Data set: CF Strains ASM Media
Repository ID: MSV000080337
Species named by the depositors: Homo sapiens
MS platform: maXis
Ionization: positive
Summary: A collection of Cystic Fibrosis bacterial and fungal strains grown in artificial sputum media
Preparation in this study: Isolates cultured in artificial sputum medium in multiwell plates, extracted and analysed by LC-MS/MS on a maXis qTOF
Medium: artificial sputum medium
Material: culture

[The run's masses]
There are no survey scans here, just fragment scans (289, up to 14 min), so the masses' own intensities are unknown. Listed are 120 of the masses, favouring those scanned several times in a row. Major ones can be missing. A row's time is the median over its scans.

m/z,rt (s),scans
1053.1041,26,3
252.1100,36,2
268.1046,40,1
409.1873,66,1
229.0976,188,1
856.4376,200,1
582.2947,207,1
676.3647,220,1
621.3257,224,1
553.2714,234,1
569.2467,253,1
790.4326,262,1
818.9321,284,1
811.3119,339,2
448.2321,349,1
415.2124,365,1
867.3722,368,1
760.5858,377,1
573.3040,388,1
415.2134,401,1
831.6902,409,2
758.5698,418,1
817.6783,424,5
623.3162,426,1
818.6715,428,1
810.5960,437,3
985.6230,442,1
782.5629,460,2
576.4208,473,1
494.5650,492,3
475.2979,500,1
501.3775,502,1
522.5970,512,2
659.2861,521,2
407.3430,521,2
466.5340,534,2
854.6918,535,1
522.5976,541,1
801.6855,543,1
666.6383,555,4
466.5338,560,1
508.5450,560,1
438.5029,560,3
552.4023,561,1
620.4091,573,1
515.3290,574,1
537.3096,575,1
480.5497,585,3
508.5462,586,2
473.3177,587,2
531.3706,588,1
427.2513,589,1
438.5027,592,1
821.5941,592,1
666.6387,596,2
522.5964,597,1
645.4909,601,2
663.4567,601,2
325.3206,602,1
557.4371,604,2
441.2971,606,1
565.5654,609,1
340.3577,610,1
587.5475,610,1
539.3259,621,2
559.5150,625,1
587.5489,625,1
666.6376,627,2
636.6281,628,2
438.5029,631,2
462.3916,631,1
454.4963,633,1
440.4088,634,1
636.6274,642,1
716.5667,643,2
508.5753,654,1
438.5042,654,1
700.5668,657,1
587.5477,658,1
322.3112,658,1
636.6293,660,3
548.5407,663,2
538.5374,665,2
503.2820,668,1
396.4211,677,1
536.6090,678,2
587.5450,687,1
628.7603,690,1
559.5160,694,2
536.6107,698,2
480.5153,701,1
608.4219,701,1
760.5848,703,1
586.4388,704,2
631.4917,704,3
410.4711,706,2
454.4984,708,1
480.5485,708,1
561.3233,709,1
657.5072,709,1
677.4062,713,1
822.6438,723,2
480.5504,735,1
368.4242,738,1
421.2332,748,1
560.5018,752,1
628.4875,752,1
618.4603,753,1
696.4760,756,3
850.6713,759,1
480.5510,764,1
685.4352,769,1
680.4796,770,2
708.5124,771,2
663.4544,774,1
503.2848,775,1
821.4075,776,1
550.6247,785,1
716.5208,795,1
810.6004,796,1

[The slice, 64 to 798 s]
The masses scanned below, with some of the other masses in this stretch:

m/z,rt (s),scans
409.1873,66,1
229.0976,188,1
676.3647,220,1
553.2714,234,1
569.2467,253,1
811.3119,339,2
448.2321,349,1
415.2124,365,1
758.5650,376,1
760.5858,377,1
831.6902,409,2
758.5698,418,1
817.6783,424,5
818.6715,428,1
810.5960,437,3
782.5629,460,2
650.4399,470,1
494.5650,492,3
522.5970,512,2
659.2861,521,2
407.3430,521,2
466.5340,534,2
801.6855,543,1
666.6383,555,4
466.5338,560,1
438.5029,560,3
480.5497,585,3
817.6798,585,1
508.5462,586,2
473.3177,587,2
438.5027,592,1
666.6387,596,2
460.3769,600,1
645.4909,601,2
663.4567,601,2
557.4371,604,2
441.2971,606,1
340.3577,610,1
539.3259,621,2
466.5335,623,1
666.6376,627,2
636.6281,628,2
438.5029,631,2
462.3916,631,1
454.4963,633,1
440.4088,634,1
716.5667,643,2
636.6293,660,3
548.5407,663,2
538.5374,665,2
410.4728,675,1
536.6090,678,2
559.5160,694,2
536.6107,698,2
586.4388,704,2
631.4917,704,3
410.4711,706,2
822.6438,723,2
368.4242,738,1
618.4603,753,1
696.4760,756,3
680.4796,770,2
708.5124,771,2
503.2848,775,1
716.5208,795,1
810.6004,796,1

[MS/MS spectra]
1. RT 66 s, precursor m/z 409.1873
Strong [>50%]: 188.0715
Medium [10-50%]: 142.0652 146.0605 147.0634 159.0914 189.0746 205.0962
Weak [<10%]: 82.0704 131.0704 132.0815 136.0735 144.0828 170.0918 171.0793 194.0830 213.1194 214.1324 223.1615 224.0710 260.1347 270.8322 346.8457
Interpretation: Ion formula C22H25N4O4+; adduct and structure open. Confidence 1.00.
Annotated peaks: 224.0710 C14H10NO2+; 214.1324 C13H16N3+; 205.0962 C11H13N2O2+; 188.0715 C11H10NO2+; 170.0918 C7H12N3O2+; 159.0914 C10H11N2+; 146.0605 C9H8NO+; 142.0652 C10H8N+; 132.0815 C9H10N+; 131.0704 C6H11O3+

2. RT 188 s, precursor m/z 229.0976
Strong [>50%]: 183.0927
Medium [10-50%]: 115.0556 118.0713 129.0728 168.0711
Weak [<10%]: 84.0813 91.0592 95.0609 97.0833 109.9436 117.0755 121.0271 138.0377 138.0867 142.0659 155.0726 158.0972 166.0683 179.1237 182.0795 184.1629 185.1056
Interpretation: Ion C13H13N2O2+, likely [M+H]+ of C13H12N2O2; structure open. Confidence 0.87.
Annotated peaks: 183.0927 C12H11N2+ loss of CH2O2; 158.0972 C11H12N+ loss of C2HNO2; 142.0659 C10H8N+ loss of C3H5NO2; 121.0271 C7H5O2+; 115.0556 C9H7+; 95.0609 C5H7N2+

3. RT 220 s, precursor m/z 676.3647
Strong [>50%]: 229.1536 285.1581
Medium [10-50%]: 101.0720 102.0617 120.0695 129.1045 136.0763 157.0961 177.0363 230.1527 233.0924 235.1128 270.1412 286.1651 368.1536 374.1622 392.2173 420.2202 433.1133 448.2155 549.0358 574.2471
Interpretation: Low-mass fragments fit 101.0720 C4H9N2O+. Formula: undetermined. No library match.

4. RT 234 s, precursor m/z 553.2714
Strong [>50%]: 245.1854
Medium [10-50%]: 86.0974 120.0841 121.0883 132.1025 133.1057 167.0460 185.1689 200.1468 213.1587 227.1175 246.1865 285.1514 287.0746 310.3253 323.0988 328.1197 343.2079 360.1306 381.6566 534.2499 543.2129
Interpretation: Low-mass fragments fit 86.0974 C5H12N+. Possible markers: 86.0974 (leucine or isoleucine immonium). Formula: undetermined. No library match.

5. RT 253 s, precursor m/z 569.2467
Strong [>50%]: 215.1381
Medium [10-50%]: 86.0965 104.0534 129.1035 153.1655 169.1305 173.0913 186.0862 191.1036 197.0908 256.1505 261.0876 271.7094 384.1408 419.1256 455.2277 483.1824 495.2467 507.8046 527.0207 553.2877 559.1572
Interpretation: Precursor loses C2H2O3 to 495.2467. Low-mass fragments fit 129.1035 C6H13N2O+, 86.0965 C5H12N+. Possible markers: 86.0965 (leucine or isoleucine immonium). Formula: undetermined. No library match.

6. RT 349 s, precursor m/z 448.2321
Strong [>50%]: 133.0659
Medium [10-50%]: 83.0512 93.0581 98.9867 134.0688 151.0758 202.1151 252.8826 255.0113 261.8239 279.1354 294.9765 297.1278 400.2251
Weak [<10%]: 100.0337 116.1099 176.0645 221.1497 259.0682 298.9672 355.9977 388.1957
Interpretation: Best ion formula, uncertain: C24H34NO7+. This ion alone may not settle the call. Some main peaks are unassigned, so the spectrum may be mixed.

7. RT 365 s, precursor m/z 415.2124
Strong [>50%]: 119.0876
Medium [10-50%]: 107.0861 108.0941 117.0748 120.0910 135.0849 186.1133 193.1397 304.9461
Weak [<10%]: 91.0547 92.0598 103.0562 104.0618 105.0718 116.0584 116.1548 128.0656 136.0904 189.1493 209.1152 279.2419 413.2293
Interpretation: Ion formula C24H31O6+; adduct and structure open. A better scan would help confirm this. Some main peaks are unassigned, so the spectrum may be mixed.

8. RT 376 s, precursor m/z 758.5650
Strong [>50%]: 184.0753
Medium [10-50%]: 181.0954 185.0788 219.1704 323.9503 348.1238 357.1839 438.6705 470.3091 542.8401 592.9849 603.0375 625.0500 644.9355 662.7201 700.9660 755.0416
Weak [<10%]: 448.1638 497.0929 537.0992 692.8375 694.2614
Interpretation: Best ion formula, uncertain: C42H81NO8P+.

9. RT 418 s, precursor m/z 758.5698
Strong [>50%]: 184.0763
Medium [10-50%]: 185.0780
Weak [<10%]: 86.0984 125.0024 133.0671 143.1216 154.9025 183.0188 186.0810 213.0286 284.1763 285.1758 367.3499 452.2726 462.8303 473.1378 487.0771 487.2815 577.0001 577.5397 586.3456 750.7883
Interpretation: Probably PC 34:2, C42H80NO8P, as [M+H]+. Confidence 0.74.
Annotated peaks: 487.2815 C25H44O7P+; 184.0763 C12H10NO+

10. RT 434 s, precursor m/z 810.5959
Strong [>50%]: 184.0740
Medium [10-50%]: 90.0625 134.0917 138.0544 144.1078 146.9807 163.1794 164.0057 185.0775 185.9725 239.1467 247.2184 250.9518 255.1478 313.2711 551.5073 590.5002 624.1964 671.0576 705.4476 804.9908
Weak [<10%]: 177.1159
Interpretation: Tentatively the lipid PC 38:4 (C46H84NO8P, [M+H]+).

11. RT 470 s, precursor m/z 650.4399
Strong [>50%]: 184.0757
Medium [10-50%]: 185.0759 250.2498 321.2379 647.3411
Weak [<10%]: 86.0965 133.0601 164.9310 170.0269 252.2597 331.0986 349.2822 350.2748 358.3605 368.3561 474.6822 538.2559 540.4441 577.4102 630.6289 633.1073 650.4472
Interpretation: Probably PC 25:1;O, C33H64NO9P, as [M+H]+. Confidence 0.74.
Annotated peaks: 184.0757 C12H10NO+; 86.0965 C5H12N+

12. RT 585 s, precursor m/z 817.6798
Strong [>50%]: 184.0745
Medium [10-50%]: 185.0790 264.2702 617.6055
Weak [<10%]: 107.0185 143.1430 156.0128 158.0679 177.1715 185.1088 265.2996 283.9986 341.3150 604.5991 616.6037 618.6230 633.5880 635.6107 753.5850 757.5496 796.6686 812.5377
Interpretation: Best ion formula, uncertain: C46H94N2O7P+. Confidence 0.69.
Annotated peaks: 633.5880 C40H77N2O3+; 617.6055 C45H77+; 616.6037 C41H78NO2+; 341.3150 C20H41N2O2+; 264.2702 C18H34N+; 143.1430 C9H19O+

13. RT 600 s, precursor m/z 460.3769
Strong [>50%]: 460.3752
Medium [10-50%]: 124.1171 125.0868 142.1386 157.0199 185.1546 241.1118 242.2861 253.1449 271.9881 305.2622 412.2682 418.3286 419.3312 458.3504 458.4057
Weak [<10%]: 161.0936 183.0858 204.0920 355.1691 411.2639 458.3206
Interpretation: Ion formula C27H51NNaO3+; adduct and structure open. This ion alone may not settle the call.

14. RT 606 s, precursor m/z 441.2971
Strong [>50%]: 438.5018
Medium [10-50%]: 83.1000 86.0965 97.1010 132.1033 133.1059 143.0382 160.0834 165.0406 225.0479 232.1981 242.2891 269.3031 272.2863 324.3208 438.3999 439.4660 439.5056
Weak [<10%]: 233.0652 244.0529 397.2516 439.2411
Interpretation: Low-mass fragments fit 132.1033 C6H14NO2+, 97.1010 C7H13+, 86.0965 C5H12N+. Formula: undetermined. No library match.

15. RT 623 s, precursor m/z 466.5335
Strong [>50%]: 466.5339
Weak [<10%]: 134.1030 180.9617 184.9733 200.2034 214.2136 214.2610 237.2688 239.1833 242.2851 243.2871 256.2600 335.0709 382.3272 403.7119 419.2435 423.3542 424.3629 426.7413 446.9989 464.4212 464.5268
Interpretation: Best ion formula, uncertain: C32H68N+.

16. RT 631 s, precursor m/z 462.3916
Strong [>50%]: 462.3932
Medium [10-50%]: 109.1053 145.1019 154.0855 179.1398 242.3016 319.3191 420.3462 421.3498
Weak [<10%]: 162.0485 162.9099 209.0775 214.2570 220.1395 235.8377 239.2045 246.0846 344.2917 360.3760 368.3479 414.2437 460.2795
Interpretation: Best ion formula, uncertain: C27H53NNaO3+. This ion alone may not settle the call.

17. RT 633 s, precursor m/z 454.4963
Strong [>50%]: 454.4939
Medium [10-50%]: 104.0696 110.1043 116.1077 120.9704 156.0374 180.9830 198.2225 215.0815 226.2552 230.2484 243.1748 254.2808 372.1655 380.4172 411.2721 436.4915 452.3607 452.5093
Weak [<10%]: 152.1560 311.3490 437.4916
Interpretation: Low-mass fragments fit 104.0696 C4H10NO2+. Formula: undetermined. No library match.

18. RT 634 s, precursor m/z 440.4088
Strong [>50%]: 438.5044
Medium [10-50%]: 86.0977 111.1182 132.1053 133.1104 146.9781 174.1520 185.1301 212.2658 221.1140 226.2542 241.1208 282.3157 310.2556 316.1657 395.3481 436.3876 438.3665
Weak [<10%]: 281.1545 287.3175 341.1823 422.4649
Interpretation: Best ion formula, uncertain: C27H54NO3+. Some main peaks are unassigned, so the spectrum may be mixed.

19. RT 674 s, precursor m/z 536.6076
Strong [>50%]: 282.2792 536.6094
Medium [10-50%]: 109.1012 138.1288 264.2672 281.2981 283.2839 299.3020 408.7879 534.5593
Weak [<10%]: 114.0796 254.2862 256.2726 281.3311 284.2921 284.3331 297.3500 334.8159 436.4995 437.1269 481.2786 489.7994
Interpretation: Low-mass fragments fit 138.1288 C9H16N+, 109.1012 C8H13+. Formula: undetermined. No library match.

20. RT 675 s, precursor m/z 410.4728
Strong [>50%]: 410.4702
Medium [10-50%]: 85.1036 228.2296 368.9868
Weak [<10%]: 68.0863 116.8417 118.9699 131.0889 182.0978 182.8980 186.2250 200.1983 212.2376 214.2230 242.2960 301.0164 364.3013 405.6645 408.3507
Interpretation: Best ion formula, uncertain: C28H60N+. A better scan would help confirm this.

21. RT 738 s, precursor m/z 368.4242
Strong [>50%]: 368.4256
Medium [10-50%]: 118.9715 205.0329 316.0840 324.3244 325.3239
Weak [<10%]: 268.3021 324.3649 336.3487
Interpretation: Best ion formula, uncertain: C25H54N+.

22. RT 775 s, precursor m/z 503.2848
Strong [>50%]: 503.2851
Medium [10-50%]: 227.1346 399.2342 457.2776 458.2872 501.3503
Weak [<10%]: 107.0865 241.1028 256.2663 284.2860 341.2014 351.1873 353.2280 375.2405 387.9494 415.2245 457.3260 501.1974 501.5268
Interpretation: Precursor loses CH2O2 to 457.2776. Low-mass fragments fit 107.0865 C8H11+. Formula: undetermined. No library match.

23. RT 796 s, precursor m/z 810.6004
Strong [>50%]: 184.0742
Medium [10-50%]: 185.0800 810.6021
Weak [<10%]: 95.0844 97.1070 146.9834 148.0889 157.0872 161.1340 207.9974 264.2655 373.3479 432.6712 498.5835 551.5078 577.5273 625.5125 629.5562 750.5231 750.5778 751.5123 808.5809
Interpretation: Ion C46H85NO8P+, likely [M+H]+ of C46H84NO8P; structure open. Confidence 0.92. Class: Glycerophospholipids.
Annotated peaks: 810.6021 C46H85NO8P+ precursor; 750.5778 C44H81NO6P+ loss of C2H4O2; 625.5125 C34H74O7P+; 577.5273 C34H74O4P+; 373.3479 C26H45O+; 146.9834 C4H4O4P+

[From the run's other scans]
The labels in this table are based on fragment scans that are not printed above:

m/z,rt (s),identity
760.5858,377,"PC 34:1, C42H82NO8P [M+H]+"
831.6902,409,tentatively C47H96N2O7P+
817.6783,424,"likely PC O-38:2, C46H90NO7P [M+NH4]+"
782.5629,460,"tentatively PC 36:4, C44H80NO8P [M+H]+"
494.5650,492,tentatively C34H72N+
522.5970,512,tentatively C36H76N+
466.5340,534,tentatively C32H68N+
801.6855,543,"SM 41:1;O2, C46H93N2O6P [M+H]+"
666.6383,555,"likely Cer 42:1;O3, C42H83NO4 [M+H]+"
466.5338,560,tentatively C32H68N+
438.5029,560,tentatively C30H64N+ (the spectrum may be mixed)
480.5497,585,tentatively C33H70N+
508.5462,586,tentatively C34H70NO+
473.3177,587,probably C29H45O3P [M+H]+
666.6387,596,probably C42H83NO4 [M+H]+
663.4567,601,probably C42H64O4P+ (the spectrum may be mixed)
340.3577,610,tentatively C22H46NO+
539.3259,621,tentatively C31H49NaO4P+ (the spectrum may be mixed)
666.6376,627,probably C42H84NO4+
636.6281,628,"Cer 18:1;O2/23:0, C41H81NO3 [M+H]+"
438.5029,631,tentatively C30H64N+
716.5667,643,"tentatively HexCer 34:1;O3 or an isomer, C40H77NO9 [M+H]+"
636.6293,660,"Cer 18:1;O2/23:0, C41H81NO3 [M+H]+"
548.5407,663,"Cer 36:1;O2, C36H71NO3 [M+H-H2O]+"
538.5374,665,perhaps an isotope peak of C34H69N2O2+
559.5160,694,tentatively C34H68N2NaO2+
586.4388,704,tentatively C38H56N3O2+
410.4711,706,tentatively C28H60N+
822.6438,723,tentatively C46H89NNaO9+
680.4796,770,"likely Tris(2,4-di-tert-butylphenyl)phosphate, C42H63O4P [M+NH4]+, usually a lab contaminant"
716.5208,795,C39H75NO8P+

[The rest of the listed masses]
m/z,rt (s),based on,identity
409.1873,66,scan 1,C22H25N4O4+
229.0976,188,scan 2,probably C13H12N2O2 [M+H]+
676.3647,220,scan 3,unknown
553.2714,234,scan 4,unknown
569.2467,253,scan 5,unknown
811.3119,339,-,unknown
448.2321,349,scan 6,tentatively C24H34NO7+ (the spectrum may be mixed)
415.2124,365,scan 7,probably C24H31O6+ (the spectrum may be mixed)
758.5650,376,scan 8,tentatively C42H81NO8P+
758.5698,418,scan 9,"likely PC 34:2, C42H80NO8P [M+H]+"
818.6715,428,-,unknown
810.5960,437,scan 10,"tentatively PC 38:4, C46H84NO8P [M+H]+"
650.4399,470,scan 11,"likely PC 25:1;O, C33H64NO9P [M+H]+"
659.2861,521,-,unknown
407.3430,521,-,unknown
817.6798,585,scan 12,tentatively C46H94N2O7P+
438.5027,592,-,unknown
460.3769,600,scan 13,probably C27H51NNaO3+
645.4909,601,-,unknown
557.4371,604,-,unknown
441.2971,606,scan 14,unknown
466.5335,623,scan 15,tentatively C32H68N+
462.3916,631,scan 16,tentatively C27H53NNaO3+
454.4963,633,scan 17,unknown
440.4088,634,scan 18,tentatively C27H54NO3+ (the spectrum may be mixed)
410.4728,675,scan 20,tentatively C28H60N+
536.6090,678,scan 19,unknown
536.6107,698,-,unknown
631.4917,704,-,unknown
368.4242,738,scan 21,tentatively C25H54N+
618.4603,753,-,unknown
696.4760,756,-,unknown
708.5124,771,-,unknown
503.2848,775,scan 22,unknown
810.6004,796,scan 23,probably C46H84NO8P [M+H]+